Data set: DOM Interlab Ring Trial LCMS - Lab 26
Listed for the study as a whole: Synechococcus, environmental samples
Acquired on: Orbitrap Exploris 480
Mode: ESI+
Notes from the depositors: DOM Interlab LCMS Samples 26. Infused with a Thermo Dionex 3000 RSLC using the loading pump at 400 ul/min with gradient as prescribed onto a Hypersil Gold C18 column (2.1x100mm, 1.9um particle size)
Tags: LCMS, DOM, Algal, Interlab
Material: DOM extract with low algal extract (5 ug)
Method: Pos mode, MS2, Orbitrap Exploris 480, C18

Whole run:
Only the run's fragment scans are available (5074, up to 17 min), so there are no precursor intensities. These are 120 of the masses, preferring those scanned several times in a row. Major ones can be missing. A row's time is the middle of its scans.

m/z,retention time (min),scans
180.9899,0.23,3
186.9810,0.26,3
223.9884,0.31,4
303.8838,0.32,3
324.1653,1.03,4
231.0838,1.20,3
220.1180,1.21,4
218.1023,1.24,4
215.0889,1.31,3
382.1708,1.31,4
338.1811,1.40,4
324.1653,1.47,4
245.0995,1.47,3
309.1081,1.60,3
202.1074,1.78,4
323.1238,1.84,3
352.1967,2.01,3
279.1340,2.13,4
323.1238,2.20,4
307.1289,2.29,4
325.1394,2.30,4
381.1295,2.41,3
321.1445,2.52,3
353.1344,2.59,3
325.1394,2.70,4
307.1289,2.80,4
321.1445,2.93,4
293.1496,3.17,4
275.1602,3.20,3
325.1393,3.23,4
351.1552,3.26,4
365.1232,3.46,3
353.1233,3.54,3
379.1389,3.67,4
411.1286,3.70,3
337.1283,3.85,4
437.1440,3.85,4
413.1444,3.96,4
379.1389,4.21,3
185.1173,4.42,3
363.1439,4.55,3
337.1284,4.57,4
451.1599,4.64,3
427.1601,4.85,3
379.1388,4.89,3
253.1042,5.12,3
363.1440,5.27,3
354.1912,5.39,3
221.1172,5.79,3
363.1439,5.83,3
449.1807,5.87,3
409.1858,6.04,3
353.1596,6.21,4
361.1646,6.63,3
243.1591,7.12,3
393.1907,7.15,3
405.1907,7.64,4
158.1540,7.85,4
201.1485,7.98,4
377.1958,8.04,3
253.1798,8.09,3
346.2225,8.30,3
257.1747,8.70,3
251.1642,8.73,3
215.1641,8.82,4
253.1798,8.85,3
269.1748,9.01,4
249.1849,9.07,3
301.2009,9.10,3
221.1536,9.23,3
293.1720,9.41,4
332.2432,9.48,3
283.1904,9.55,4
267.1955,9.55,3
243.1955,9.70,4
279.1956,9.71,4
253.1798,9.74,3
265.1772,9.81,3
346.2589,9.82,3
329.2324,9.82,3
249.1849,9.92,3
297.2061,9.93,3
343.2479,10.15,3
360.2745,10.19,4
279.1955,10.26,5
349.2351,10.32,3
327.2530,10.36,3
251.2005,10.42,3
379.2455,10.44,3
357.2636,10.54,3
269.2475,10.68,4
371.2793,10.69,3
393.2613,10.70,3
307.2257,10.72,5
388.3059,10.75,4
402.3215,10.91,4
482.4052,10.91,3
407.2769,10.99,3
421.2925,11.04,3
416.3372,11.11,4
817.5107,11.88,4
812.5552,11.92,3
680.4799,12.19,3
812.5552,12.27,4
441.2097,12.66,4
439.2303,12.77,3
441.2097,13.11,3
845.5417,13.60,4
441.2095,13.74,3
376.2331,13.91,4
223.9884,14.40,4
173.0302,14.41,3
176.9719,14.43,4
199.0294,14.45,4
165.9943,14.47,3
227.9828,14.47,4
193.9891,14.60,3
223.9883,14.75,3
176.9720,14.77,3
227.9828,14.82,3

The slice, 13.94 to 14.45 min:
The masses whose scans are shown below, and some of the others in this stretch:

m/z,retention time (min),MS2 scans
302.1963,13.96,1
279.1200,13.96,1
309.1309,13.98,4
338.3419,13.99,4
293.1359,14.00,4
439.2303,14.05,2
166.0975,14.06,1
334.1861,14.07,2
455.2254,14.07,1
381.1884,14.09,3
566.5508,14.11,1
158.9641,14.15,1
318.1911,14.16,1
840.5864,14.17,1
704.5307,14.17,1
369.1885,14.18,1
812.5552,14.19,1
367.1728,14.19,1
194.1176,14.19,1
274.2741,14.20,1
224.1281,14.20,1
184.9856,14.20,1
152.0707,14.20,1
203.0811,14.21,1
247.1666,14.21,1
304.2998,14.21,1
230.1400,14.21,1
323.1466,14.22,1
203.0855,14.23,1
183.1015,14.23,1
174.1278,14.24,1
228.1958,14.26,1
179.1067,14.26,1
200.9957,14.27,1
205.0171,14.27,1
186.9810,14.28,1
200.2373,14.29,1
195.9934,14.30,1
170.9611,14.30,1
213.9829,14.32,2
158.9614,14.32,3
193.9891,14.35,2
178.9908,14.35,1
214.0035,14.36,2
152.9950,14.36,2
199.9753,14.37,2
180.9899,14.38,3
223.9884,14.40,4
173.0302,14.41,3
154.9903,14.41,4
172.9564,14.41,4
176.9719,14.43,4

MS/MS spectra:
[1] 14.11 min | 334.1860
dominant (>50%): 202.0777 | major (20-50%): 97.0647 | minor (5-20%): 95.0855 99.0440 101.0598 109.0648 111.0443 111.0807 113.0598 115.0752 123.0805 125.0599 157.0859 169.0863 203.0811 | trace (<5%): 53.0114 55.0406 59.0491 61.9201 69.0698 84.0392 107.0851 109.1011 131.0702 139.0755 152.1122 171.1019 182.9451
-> Tentative composition C15H28NO7+. Another ion of the same compound would help confirm this.

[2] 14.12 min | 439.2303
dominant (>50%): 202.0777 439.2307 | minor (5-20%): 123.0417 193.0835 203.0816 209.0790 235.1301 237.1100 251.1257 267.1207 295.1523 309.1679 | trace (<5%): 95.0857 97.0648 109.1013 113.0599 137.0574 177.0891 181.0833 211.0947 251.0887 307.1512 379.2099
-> Tentative composition C21H36NaO8+.
Assigned peaks:
123.0417: C5H8NaO2+
137.0574: C6H10NaO2+
193.0835: C9H14NaO3+
209.0790: C9H14NaO4+
235.1301: C12H20NaO3+
237.1100: C11H18NaO4+
251.0887: C11H16NaO5+
251.1257: C12H20NaO4+
267.1207: C12H20NaO5+
295.1523: C14H24NaO5+
309.1679: C15H26NaO5+
379.2099: C19H32NaO6+ loss of C2H4O2
439.2307: precursor

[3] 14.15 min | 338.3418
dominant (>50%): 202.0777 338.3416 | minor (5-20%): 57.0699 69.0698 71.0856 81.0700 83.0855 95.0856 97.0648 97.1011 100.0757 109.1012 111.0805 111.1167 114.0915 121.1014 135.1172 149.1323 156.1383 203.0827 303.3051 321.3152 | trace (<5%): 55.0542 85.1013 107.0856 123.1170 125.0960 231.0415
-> The ion is C22H44NO+.

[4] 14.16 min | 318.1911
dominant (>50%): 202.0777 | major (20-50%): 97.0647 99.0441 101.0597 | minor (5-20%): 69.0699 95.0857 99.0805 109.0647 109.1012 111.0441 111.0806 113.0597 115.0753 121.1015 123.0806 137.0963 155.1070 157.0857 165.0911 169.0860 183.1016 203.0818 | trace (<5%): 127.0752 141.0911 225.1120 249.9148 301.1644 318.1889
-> Tentative composition C15H28NO6+. This spectrum alone may not be enough to confirm it.
Assigned peaks:
69.0699: C5H9+
95.0857: C7H11+
97.0647: C6H9O+
99.0441: C5H7O2+
99.0805: C6H11O+
101.0597: C5H9O2+
109.0647: C7H9O+
109.1012: C8H13+
111.0441: C6H7O2+
111.0806: C7H11O+
113.0597: C6H9O2+
115.0753: C6H11O2+
121.1015: C9H13+
127.0752: C7H11O2+
137.0963: C9H13O+
141.0911: C8H13O2+
155.1070: C9H15O2+
157.0857: C8H13O3+
165.0911: C10H13O2+
169.0860: C9H13O3+
183.1016: C10H15O3+
225.1120: C12H17O4+
301.1644: C15H25O6+ loss of NH3
318.1889: precursor

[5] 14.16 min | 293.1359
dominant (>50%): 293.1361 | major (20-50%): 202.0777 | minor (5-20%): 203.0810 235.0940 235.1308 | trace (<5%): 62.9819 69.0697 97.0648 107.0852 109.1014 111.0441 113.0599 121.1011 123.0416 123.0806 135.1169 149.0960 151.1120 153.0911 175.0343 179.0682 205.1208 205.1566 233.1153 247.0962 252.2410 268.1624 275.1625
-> Tentative composition C14H22NaO5+. This spectrum alone may not be enough to confirm it.

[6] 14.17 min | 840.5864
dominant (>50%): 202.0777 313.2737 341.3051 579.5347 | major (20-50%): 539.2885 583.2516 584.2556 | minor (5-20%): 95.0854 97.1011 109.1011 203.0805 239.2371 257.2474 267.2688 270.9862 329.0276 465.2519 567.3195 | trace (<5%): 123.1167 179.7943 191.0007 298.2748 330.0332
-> Lipid: SQDG 16:0_18:0 (C43H82O12S, [M+NH4]+).
Assigned peaks:
95.0854: C7H11+
97.1011: C7H13+
109.1011: C8H13+
191.0007: C6H7O5S+
239.2371: C16H31O+
257.2474: C16H33O2+
267.2688: C18H35O+
313.2737: C19H37O3+
341.3051: C21H41O3+
465.2519: C22H41O8S+
539.2885: C25H47O10S+
567.3195: C27H51O10S+
579.5347: C37H71O4+

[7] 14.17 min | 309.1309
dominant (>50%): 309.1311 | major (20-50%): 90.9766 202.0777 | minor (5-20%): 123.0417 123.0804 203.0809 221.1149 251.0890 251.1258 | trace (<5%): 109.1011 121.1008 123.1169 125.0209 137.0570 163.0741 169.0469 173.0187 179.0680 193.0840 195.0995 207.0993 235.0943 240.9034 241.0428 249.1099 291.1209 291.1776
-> Tentative composition C14H22NaO6+.

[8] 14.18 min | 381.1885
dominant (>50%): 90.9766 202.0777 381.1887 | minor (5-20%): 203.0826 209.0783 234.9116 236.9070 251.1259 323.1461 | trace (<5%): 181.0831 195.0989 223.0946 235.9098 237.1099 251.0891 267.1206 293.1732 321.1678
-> Tentative composition C18H30NaO7+. This scan alone may not settle the call.

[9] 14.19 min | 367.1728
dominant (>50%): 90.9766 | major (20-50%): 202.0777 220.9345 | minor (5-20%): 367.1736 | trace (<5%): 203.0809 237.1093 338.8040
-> Tentative composition C17H28NaO7+. This scan alone may not settle the call. Much of the strong signal is not assigned to this ion.

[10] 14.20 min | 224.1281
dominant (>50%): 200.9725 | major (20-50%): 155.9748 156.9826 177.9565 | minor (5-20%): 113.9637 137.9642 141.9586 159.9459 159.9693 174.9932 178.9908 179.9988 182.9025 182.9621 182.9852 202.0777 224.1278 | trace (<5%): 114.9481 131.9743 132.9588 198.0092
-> Tentative composition C12H18NO3+. Another ion of the same compound would help confirm this. Much of the strong signal is not assigned to this ion.

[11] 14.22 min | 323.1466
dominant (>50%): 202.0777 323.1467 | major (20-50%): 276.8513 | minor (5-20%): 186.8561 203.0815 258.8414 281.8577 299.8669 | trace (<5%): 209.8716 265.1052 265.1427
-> Tentative composition C15H24NaO6+. Another ion of the same compound would help confirm this. Much of the strong signal is not assigned to this ion.

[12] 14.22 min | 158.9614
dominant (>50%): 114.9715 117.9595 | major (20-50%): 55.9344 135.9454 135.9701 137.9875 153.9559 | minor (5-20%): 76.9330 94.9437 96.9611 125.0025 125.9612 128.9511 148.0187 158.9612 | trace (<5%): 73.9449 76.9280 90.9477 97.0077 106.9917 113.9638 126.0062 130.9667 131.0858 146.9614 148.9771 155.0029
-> Likely salt cluster ion.

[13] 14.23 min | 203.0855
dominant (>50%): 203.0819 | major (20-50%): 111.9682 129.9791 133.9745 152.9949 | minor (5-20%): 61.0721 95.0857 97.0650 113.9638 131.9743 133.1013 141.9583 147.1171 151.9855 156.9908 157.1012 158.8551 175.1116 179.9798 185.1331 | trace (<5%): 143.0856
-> Low-mass fragments fit 97.0650 C6H9O+, 95.0857 C7H11+.

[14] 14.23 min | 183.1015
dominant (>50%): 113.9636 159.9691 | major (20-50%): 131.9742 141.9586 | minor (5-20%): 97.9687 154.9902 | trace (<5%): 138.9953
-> Likely inorganic or metal-containing ion.

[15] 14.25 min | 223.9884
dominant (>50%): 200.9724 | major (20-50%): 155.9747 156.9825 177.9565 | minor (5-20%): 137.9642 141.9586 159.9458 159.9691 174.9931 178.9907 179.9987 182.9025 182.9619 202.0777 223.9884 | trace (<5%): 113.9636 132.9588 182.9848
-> Likely inorganic or metal-containing ion.

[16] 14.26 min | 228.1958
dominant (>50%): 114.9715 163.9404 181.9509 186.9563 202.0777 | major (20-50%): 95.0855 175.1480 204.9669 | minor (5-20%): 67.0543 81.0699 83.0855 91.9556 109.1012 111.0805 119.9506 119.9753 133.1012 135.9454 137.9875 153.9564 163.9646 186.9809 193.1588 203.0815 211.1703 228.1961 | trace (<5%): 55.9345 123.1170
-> Tentative composition C13H26NO2+. Much of the strong signal is not assigned to this ion.

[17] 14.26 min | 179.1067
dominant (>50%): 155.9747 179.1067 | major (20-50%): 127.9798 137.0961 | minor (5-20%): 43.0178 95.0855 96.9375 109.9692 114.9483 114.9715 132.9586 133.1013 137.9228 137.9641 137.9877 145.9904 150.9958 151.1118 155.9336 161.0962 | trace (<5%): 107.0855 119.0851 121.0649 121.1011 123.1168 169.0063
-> The ion is C11H15O2+. Much of the strong signal is not assigned to this ion.

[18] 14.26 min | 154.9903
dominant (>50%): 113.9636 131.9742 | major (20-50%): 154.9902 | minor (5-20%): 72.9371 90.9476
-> Likely inorganic or metal-containing ion.

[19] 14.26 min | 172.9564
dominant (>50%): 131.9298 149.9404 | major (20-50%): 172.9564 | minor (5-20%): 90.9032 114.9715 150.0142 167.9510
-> Likely inorganic or metal-containing ion.

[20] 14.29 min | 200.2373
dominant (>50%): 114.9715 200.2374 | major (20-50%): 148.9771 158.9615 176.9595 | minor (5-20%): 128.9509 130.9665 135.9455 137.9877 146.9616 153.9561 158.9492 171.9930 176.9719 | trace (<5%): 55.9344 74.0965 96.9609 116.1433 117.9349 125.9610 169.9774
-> Tentative composition C13H30N+. This spectrum alone may not be enough to confirm it. Much of the strong signal is not assigned to this ion.

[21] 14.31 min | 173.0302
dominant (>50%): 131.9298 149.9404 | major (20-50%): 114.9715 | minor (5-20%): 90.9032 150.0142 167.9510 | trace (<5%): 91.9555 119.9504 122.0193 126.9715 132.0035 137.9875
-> Likely inorganic or metal-containing ion.

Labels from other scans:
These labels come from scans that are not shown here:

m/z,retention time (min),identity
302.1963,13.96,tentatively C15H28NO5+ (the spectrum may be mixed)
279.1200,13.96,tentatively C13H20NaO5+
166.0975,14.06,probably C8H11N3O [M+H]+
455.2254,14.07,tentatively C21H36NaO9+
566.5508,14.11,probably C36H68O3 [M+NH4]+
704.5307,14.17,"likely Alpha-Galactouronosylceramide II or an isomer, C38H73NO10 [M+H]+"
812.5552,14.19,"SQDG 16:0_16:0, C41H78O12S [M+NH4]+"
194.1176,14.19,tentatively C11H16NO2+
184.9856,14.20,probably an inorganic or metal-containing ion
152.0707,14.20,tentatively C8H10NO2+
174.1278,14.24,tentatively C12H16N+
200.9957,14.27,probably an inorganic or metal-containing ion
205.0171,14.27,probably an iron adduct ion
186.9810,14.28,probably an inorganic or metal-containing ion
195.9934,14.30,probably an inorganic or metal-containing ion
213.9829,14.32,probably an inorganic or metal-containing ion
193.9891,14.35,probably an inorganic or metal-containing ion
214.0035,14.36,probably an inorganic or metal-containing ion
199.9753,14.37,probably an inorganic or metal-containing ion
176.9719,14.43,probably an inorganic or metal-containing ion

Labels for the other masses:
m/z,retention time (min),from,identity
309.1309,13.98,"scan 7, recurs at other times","tentatively C14H22NaO6+ (perhaps background, or a peak's tail)"
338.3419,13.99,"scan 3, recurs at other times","probably C22H44NO+ (perhaps background, or a peak's tail)"
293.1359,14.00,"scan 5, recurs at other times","tentatively C14H22NaO5+ (perhaps background, or a peak's tail)"
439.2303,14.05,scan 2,tentatively C21H36NaO8+
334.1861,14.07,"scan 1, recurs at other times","tentatively C15H28NO7+ (perhaps background, or a peak's tail)"
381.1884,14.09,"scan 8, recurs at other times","tentatively C18H30NaO7+ (perhaps background, or a peak's tail)"
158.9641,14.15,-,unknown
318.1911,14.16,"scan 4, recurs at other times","tentatively C15H28NO6+ (perhaps background, or a peak's tail)"
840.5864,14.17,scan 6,"SQDG 16:0_18:0, C43H82O12S [M+NH4]+"
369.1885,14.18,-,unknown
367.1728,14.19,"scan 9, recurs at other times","tentatively C17H28NaO7+ (the spectrum may be mixed) (perhaps background, or a peak's tail)"
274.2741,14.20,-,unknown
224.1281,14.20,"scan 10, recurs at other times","tentatively C12H18NO3+ (the spectrum may be mixed) (perhaps background, or a peak's tail)"
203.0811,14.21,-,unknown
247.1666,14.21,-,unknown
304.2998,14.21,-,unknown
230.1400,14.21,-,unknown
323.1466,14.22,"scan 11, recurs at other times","tentatively C15H24NaO6+ (the spectrum may be mixed) (perhaps background, or a peak's tail)"
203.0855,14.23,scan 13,unknown
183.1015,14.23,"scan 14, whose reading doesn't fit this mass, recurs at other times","unknown (perhaps background, or a peak's tail)"
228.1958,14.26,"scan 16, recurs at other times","tentatively C13H26NO2+ (the spectrum may be mixed) (perhaps background, or a peak's tail)"
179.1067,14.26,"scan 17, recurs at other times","probably C11H15O2+ (the spectrum may be mixed) (perhaps background, or a peak's tail)"
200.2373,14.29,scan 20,tentatively C13H30N+ (the spectrum may be mixed)
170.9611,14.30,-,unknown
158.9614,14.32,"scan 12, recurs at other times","probably a salt cluster ion (perhaps background, or a peak's tail)"
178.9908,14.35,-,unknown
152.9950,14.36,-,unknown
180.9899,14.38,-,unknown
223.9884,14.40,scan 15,probably an inorganic or metal-containing ion
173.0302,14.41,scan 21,probably an inorganic or metal-containing ion
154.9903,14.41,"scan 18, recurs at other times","probably an inorganic or metal-containing ion (perhaps background, or a peak's tail)"
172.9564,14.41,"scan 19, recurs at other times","probably an inorganic or metal-containing ion (perhaps background, or a peak's tail)"